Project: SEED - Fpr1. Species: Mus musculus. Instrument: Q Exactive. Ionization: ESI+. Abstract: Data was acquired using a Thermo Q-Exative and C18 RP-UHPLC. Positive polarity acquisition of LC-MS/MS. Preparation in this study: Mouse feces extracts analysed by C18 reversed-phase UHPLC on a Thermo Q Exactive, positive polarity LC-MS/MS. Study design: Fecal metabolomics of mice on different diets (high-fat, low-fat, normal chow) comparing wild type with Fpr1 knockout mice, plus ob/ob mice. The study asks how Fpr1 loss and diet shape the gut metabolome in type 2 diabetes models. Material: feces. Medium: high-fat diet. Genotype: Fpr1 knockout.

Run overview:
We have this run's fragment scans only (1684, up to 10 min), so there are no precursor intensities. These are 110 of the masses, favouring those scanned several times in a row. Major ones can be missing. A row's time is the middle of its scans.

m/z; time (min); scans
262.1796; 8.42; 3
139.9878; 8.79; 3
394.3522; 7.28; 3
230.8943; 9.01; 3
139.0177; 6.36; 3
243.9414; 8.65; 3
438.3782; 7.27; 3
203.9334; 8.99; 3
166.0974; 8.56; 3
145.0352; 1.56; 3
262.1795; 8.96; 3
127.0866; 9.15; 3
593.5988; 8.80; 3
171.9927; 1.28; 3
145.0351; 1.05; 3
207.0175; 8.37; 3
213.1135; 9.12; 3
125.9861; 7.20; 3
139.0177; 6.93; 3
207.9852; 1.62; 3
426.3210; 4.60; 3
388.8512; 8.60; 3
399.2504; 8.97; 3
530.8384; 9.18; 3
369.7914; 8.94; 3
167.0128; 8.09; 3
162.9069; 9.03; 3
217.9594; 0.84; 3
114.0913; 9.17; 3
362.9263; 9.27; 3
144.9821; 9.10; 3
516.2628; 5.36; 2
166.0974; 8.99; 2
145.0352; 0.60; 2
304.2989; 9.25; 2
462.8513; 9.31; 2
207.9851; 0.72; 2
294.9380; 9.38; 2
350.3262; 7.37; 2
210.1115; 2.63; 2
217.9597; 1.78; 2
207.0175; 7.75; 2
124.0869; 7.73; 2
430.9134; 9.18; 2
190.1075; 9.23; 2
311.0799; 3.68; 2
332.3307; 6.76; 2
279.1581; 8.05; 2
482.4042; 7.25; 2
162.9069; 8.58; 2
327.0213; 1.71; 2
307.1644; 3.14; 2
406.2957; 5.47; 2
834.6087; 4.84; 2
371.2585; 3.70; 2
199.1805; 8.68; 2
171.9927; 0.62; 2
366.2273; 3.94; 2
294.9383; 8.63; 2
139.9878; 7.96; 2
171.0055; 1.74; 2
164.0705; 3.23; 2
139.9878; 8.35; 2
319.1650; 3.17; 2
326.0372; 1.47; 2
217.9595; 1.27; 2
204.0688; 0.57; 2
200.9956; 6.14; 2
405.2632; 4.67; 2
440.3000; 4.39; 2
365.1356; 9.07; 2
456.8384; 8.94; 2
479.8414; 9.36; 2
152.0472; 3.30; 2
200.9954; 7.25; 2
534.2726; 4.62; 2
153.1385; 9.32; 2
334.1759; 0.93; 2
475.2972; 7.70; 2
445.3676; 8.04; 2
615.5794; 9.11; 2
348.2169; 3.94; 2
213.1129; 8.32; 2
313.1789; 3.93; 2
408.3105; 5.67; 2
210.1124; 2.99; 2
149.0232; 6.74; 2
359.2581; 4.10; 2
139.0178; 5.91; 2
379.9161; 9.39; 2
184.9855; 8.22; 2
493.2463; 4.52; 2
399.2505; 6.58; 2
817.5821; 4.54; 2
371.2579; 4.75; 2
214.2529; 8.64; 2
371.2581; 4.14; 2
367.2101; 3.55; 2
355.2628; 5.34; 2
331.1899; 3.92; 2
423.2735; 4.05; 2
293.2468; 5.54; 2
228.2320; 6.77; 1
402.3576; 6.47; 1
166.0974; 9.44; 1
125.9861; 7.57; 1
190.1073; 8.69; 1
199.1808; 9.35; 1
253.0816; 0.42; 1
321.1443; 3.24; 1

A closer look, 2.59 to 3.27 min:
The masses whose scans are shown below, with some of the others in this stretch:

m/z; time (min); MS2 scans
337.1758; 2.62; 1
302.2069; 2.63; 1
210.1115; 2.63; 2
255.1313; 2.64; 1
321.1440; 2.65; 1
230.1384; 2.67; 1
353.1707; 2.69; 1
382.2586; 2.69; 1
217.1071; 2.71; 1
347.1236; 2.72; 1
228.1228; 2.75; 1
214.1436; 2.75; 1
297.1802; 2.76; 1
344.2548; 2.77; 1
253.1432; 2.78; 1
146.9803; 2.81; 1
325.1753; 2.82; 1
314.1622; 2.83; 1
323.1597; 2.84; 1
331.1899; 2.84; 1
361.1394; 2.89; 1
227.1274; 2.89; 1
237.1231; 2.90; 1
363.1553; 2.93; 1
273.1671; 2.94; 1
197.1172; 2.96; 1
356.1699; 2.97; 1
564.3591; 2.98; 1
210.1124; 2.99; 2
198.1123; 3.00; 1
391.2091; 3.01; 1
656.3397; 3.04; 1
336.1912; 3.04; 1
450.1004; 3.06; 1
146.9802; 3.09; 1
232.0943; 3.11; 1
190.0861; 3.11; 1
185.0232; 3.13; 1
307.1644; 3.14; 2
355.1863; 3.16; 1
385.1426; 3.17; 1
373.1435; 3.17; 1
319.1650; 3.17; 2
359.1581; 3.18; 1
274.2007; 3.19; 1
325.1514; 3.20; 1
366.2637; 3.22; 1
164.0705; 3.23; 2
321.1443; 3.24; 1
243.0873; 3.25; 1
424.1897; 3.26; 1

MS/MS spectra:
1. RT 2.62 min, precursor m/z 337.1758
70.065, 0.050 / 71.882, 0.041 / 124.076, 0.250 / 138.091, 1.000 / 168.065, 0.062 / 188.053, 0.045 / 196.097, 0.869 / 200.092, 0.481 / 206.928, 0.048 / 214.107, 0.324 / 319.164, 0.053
Level 4: C17H24N2O5 | [M+H]+.
Peaks: 70.065: C4H8N+ | 124.076: C7H10NO+ | 138.091: C8H12NO+ | 168.065: C8H10NO3+ | 196.097: C10H14NO3+ | 200.092: C9H14NO4+ | 214.107: C10H16NO4+

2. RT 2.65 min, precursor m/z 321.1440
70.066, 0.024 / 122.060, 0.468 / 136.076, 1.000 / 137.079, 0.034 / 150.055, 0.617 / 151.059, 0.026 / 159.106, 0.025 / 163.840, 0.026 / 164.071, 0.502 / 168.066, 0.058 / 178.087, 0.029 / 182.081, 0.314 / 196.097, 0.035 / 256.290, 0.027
The ion is C16H21N2O5+. Estimated probability 0.98.
Peaks: 122.060: C7H8NO+ | 136.076: C8H10NO+ | 150.055: C8H8NO2+ | 164.071: C9H10NO2+ | 168.066: C8H10NO3+ | 182.081: C9H12NO3+

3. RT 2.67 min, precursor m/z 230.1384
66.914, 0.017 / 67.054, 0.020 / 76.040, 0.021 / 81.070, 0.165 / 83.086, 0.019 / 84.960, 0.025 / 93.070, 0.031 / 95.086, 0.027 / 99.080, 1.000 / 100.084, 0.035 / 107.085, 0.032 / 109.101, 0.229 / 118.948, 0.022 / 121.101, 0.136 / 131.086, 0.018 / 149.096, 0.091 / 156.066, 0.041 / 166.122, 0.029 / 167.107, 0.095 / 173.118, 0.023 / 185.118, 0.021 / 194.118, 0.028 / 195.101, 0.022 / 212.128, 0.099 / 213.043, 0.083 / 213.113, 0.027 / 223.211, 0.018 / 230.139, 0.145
The ion is C11H20NO4+. Estimated probability 0.98.
Peaks: 81.070: C6H9+ | 99.080: C6H11O+ | 109.101: C8H13+ | 121.101: C9H13+ | 149.096: C10H13O+ | 156.066: C7H10NO3+ loss of C4H10O | 167.107: C10H15O2+ loss of CH5NO2 | 212.128: C11H18NO3+ loss of H2O | 230.139: C11H20NO4+ precursor

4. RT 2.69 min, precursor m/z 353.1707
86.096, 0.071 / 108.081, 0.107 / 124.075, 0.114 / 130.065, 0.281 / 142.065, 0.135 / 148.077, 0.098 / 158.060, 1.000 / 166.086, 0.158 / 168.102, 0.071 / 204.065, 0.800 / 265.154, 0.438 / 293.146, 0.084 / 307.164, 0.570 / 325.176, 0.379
Ion formula probably C17H25N2O6+. Estimated probability 0.67.
Peaks: 86.096: C5H12N+ | 108.081: C7H10N+ | 124.075: C7H10NO+ | 130.065: C9H8N+ | 142.065: C10H8N+ | 148.077: C9H10NO+ | 158.060: C10H8NO+ | 166.086: C9H12NO2+ | 168.102: C9H14NO2+ | 204.065: C11H10NO3+ | 265.154: C14H21N2O3+ loss of C3H4O3 | 307.164: C16H23N2O4+ loss of CH2O2 | 325.176: C16H25N2O5+ loss of CO

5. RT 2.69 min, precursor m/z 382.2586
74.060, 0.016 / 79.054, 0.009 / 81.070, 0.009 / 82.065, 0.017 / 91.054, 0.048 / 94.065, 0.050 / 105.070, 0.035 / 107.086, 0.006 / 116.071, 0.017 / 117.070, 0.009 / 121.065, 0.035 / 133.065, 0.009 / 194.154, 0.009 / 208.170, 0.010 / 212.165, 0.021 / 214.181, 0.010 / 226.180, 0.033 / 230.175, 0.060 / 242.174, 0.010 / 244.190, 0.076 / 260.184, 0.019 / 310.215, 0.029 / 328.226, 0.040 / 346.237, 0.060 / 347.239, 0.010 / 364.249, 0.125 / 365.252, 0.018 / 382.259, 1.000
Ion C21H36NO5+, likely [M+H]+ of C21H35NO5; structure open. Estimated probability 0.98.
Peaks: 74.060: C3H8NO+ | 79.054: C6H7+ | 81.070: C6H9+ | 82.065: C5H8N+ | 91.054: C7H7+ | 94.065: C6H8N+ | 105.070: C8H9+ | 107.086: C8H11+ | 116.071: C5H10NO2+ | 117.070: C9H9+ | 121.065: C8H9O+ | 133.065: C9H9O+ | 194.154: C12H20NO+ | 208.170: C13H22NO+ | 212.165: C12H22NO2+ | 226.180: C13H24NO2+ | 230.175: C12H24NO3+ | 244.190: C13H26NO3+ | 310.215: C18H30O4+• | 328.226: C21H30NO2+ loss of 3 H2O | 346.237: C21H32NO3+ loss of 2 H2O | 364.249: C21H34NO4+ loss of H2O | 382.259: C21H36NO5+ precursor

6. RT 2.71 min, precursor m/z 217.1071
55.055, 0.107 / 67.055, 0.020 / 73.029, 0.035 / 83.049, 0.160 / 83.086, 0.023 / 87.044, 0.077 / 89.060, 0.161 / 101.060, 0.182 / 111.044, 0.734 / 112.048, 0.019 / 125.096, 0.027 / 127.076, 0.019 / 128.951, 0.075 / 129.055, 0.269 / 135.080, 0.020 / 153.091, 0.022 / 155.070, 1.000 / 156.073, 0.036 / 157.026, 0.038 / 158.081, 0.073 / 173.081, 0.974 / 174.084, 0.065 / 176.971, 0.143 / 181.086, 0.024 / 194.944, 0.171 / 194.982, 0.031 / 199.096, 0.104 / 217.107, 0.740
The ion is C10H17O5+. Estimated probability 0.99.
Peaks: 55.055: C4H7+ | 83.049: C5H7O+ | 87.044: C4H7O2+ | 89.060: C4H9O2+ | 101.060: C5H9O2+ | 111.044: C6H7O2+ | 129.055: C6H9O3+ loss of C4H8O2 | 155.070: C8H11O3+ loss of C2H6O2 | 173.081: C8H13O4+ loss of C2H4O | 199.096: C10H15O4+ loss of H2O | 217.107: C10H17O5+ precursor

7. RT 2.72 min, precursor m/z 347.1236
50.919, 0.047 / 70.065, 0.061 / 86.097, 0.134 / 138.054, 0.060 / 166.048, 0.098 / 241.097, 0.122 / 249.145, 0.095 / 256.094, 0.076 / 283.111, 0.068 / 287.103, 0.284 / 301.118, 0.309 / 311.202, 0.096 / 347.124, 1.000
Ion formula probably C17H19N2O6+. Estimated probability 0.72.
Peaks: 70.065: C4H8N+ | 86.097: C5H12N+ | 138.054: C7H8NO2+ | 241.097: C14H13N2O2+ | 256.094: C12H16O6+• | 287.103: C15H15N2O4+ loss of C2H4O2 | 301.118: C16H17N2O4+ loss of CH2O2 | 347.124: C17H19N2O6+ precursor
Possible structures for C17H18N2O6 [M+H]+ (probability): 14% O=Cc1cc(CCC(=O)O)c(Cc2[nH]c(C=O)cc2CCC(=O)O)[nH]1 | 7% Miraxanthin V, O=C(O)C1=CC(=CC=NCCc2ccc(O)c(O)c2)CC(C(=O)O)N1 | 79% something else

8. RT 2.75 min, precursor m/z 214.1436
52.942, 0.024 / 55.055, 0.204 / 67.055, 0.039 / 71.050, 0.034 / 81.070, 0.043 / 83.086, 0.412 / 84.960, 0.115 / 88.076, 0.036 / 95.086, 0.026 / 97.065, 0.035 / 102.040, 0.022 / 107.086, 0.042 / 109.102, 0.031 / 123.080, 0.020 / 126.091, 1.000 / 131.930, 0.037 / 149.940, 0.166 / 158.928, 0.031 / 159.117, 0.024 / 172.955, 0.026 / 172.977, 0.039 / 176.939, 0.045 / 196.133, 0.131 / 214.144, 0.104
The ion is C11H20NO3+. Estimated probability 1.00.
Peaks: 55.055: C4H7+ | 81.070: C6H9+ | 83.086: C6H11+ | 107.086: C8H11+ | 126.091: C7H12NO+ loss of C4H8O2 | 196.133: C11H18NO2+ loss of H2O | 214.144: C11H20NO3+ precursor

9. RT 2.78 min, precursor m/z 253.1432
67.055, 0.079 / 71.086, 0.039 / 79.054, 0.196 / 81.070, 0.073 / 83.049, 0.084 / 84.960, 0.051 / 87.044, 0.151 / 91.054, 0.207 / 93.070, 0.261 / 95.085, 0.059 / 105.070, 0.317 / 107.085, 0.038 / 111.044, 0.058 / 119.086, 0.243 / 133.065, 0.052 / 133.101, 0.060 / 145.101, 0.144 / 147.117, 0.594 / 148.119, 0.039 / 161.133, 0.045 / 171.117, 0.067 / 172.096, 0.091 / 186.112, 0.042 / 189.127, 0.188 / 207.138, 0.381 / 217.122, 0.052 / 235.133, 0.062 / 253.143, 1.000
Ion C14H21O4+, likely [M+H]+ of C14H20O4; structure open. Estimated probability 0.96.
Peaks: 67.055: C5H7+ | 71.086: C5H11+ | 79.054: C6H7+ | 81.070: C6H9+ | 83.049: C5H7O+ | 87.044: C4H7O2+ | 91.054: C7H7+ | 93.070: C7H9+ | 95.085: C7H11+ | 105.070: C8H9+ | 107.085: C8H11+ | 111.044: C6H7O2+ | 119.086: C9H11+ | 133.065: C9H9O+ | 133.101: C10H13+ | 145.101: C11H13+ | 147.117: C11H15+ | 161.133: C12H17+ loss of C2H4O4 | 171.117: C13H15+ | 189.127: C13H17O+ loss of CH2O2 + H2O | 207.138: C13H19O2+ loss of CH2O2 | 217.122: C14H17O2+ loss of 2 H2O | 235.133: C14H19O3+ loss of H2O | 253.143: C14H21O4+ precursor
Possible structures for C14H20O4 [M+H]+ (probability): 19% 2-[3-(carboxymethyl)-1-adamantyl]acetic acid, O=C(O)CC12CC3CC(C1)CC(CC(=O)O)(C3)C2 | 5% O=C(O)CC1CC2CC1C1C(CC(=O)O)CCC21 | 4% 2-[1-(carboxymethyl)-2-adamantyl]acetic acid, O=C(O)CC1C2CC3CC(C2)CC1(CC(=O)O)C3 | 72% something else

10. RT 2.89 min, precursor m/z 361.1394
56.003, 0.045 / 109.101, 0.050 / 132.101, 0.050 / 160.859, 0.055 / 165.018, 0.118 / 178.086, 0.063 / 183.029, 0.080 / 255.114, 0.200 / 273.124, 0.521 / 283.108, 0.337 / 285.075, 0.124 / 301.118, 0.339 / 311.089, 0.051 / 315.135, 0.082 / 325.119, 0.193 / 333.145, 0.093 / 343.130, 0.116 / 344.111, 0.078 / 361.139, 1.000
Ion C18H21N2O6+, likely [M+H]+ of C18H20N2O6; structure open. Estimated probability 0.72.
Peaks: 109.101: C8H13+ | 132.101: C6H14NO2+ | 165.018: C8H5O4+ | 178.086: C10H12NO2+ | 183.029: C8H7O5+ | 255.114: C15H15N2O2+ | 273.124: C15H17N2O3+ loss of C3H4O3 | 283.108: C16H15N2O3+ loss of C2H6O3 | 285.075: C16H13O5+ loss of C2H8N2O | 301.118: C16H17N2O4+ loss of C2H4O2 | 315.135: C17H19N2O4+ loss of CH2O2 | 325.119: C18H17N2O4+ loss of 2 H2O | 333.145: C17H21N2O5+ loss of CO | 344.111: C18H18NO6+ loss of NH3 | 361.139: C18H21N2O6+ precursor

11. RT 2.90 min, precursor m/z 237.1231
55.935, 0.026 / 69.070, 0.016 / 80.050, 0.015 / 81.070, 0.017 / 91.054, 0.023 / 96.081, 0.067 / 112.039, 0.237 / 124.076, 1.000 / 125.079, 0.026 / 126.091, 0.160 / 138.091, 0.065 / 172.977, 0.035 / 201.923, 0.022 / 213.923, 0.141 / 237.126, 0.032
The ion is C12H17N2O3+. Estimated probability 0.99.
Peaks: 96.081: C6H10N+ | 112.039: C5H6NO2+ | 124.076: C7H10NO+ | 126.091: C7H12NO+ | 138.091: C8H12NO+ loss of C4H5NO2

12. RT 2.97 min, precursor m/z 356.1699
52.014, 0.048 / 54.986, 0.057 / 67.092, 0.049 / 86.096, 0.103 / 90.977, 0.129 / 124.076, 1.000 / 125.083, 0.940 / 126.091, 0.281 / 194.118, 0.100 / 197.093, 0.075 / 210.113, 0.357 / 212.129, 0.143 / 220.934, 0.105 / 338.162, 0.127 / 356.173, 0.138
The ion is C17H26NO7+. Estimated probability 0.97.
Peaks: 86.096: C5H12N+ | 124.076: C7H10NO+ | 126.091: C7H12NO+ | 194.118: C11H16NO2+ | 210.113: C11H16NO3+ | 212.129: C11H18NO3+ | 356.173: C17H26NO7+ precursor

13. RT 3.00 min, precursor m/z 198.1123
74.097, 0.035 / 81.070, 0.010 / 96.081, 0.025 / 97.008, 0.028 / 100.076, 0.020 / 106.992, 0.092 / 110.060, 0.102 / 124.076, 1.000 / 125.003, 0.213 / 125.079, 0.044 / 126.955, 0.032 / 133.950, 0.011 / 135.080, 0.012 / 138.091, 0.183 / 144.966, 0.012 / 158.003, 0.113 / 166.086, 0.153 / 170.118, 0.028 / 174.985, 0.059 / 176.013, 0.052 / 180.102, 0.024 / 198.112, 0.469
The ion is C10H16NO3+. Estimated probability 1.00.
Peaks: 110.060: C6H8NO+ loss of C4H8O2 | 124.076: C7H10NO+ loss of C3H6O2 | 138.091: C8H12NO+ loss of C2H4O2 | 166.086: C9H12NO2+ loss of CH4O | 198.112: C10H16NO3+ precursor

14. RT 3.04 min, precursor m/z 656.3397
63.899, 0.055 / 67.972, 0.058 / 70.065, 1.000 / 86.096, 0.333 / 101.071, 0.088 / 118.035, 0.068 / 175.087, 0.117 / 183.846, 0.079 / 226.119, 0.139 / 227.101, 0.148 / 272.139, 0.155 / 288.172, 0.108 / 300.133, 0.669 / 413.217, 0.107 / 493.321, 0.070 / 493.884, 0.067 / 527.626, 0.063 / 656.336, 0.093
Ion C32H46N7O8+, likely [M+H]+ of C32H45N7O8; structure open. Estimated probability 0.91. Likely class: Polypeptides.
Peaks: 70.065: C4H8N+ | 86.096: C5H12N+ | 101.071: C4H9N2O+ | 175.087: C10H11N2O+ | 226.119: C10H16N3O3+ | 227.101: C8H13N5O3+• | 272.139: C15H18N3O2+ | 288.172: C18H24O3+• | 300.133: C14H16N6O2+• | 656.336: C32H46N7O8+ precursor
Possible structures for C32H45N7O8 [M+H]+ (probability): 11% CC(C)CC(NC(=O)C(Cc1c[nH]c2ccc(O)cc12)NC(=O)C1CCCN1)C(=O)NC(CCC(N)=O)C(=O)N1CCCC1C(=O)O (in silico) | 3% CCC(C)C(NC(=O)C(Cc1c[nH]c2ccc(O)cc12)NC(=O)C1CCCN1)C(=O)NC(CCC(N)=O)C(=O)N1CCCC1C(=O)O (in silico) | 86% something else

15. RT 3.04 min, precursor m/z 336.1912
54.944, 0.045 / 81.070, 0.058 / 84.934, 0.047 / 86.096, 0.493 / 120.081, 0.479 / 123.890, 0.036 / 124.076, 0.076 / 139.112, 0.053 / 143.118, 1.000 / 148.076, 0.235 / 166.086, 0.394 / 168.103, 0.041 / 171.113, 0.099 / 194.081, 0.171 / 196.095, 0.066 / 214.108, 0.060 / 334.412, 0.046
Ion C17H26N3O4+, likely [M+H]+ of C17H25N3O4; structure open. Estimated probability 0.96.
Peaks: 81.070: C6H9+ | 86.096: C5H12N+ | 120.081: C8H10N+ | 124.076: C7H10NO+ | 139.112: C9H15O+ | 143.118: C7H15N2O+ | 148.076: C9H10NO+ | 166.086: C9H12NO2+ | 171.113: C8H15N2O2+ | 194.081: C10H12NO3+
Possible structures for C17H25N3O4 [M+H]+ (probability): 49% Gly-Ile-Phe, CCC(C)C(NC(=O)CN)C(=O)NC(Cc1ccccc1)C(=O)O | 25% Gly-Leu-Phe, CC(C)CC(NC(=O)CN)C(=O)NC(Cc1ccccc1)C(=O)O | 26% something else

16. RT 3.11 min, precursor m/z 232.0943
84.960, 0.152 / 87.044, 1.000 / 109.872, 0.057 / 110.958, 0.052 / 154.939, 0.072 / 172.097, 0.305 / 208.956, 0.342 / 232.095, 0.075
The ion is C11H15NNaO3+. Another ion of the same compound would help confirm this. Estimated probability 0.98.
Peaks: 87.044: C4H7O2+ | 172.097: C8H14NO3+ loss of C3HNa | 232.095: C11H15NNaO3+ precursor

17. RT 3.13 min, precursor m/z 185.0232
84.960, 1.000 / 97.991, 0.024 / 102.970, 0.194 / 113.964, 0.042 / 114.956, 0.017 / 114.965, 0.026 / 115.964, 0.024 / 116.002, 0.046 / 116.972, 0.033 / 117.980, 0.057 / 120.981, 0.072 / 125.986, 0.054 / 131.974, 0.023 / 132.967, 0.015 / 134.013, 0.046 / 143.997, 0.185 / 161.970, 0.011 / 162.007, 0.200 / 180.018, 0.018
Probably not a sample metabolite as such: calcium adduct ion, CaC5H9N2O3+. Estimated probability 0.93.

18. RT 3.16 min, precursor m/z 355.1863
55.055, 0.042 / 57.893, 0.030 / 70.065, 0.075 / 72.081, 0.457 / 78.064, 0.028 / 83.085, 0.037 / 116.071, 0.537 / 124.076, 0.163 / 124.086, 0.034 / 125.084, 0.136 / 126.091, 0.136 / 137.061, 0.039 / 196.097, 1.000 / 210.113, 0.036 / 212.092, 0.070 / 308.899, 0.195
Candidate ion formulas, none certain: C17H27N2O6+, score 0.74. Top candidate: [M+H]+ of C17H26N2O6. If C17H27N2O6+: assigned product ions: 212.092 C10H14NO4+, 196.097 C10H14NO3+, 126.091 C7H12NO+, 124.076 C7H10NO+, 116.071 C5H10NO2+, 72.081 C4H10N+, 70.065 C4H8N+, 55.055 C4H7+.

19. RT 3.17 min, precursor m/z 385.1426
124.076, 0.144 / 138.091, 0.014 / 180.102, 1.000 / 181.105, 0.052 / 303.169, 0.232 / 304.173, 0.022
Candidate ion formulas, none certain: C17H25N2O6S+, score 0.25. Fragments with one fitting formula: 124.076 C7H10NO+.

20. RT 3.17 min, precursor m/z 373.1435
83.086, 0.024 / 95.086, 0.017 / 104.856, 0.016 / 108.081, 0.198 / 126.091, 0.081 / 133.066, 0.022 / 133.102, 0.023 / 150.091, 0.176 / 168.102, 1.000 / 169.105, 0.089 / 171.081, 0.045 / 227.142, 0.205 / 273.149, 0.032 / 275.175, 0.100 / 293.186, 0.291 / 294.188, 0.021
Precursor loses SO3 to 293.186. Fragments with one fitting formula: 150.091 C9H12NO+, 126.091 C7H12NO+, 108.081 C7H10N+.

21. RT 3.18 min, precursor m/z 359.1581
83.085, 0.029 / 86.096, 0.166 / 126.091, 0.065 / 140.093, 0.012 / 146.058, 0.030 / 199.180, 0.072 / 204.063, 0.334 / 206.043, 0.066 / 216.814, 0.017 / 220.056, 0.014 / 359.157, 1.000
Ion formula probably C17H24N2NaO5+. Estimated probability 0.66.
Peaks: 83.085: C6H11+ | 86.096: C5H12N+ | 126.091: C7H12NO+ | 146.058: C7H9NNaO+ | 204.063: C9H11NNaO3+ | 206.043: C8H9NNaO4+ | 359.157: C17H24N2NaO5+ precursor

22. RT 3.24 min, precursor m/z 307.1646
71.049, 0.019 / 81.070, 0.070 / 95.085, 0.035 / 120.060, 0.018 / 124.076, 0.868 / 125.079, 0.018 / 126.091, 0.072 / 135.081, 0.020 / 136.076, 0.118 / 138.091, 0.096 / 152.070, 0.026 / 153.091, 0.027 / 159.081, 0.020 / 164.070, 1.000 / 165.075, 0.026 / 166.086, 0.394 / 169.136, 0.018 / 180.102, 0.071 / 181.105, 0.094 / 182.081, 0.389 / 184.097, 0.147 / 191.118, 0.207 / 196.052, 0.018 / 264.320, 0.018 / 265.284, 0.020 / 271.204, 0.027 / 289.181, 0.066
Ion formula probably C16H23N2O4+. A better scan would help confirm this. Estimated probability 0.70.
Peaks: 81.070: C6H9+ | 124.076: C7H10NO+ | 126.091: C7H12NO+ | 136.076: C8H10NO+ | 138.091: C8H12NO+ | 164.070: C9H10NO2+ | 166.086: C9H12NO2+ | 180.102: C10H14NO2+ | 182.081: C9H12NO3+ | 184.097: C9H14NO3+ | 191.118: C11H15N2O+

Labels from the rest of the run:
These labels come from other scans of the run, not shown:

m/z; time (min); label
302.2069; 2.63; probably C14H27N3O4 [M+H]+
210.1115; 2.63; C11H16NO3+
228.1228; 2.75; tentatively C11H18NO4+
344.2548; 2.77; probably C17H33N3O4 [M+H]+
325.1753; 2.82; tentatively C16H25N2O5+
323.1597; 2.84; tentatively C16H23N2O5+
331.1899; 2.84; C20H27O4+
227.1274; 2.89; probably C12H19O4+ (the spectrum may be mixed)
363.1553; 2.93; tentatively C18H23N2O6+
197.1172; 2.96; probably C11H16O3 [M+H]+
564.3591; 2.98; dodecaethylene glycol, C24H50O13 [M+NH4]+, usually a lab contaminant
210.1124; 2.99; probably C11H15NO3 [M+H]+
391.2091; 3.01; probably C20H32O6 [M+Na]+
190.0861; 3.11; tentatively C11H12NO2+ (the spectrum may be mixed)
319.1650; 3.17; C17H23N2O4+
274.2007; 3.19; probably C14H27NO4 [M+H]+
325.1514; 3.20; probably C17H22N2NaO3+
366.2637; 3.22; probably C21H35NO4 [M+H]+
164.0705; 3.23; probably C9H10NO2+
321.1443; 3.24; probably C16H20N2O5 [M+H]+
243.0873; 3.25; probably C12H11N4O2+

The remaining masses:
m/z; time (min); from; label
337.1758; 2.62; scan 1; probably C17H24N2O5 [M+H]+
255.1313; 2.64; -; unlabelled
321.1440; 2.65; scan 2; C16H21N2O5+
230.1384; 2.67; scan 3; C11H20NO4+
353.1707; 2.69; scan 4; tentatively C17H25N2O6+
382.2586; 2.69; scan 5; probably C21H35NO5 [M+H]+
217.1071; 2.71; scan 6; C10H17O5+
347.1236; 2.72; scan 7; tentatively C17H19N2O6+
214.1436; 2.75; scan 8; C11H20NO3+
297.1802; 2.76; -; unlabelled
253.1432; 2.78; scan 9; probably C14H20O4 [M+H]+
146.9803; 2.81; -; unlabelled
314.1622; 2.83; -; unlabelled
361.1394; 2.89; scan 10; probably C18H20N2O6 [M+H]+
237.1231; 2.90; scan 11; C12H17N2O3+
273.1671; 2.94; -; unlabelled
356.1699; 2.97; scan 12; C17H26NO7+
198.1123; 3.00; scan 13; C10H16NO3+
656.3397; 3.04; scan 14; probably C32H45N7O8 [M+H]+
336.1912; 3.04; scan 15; probably C17H25N3O4 [M+H]+
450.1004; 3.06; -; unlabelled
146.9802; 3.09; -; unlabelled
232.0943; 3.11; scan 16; probably C11H15NNaO3+
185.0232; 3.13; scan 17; probably a calcium adduct ion
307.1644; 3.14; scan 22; tentatively C16H23N2O4+
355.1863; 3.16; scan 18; unlabelled
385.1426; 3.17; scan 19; unlabelled
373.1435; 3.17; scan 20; unlabelled
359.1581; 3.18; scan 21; tentatively C17H24N2NaO5+
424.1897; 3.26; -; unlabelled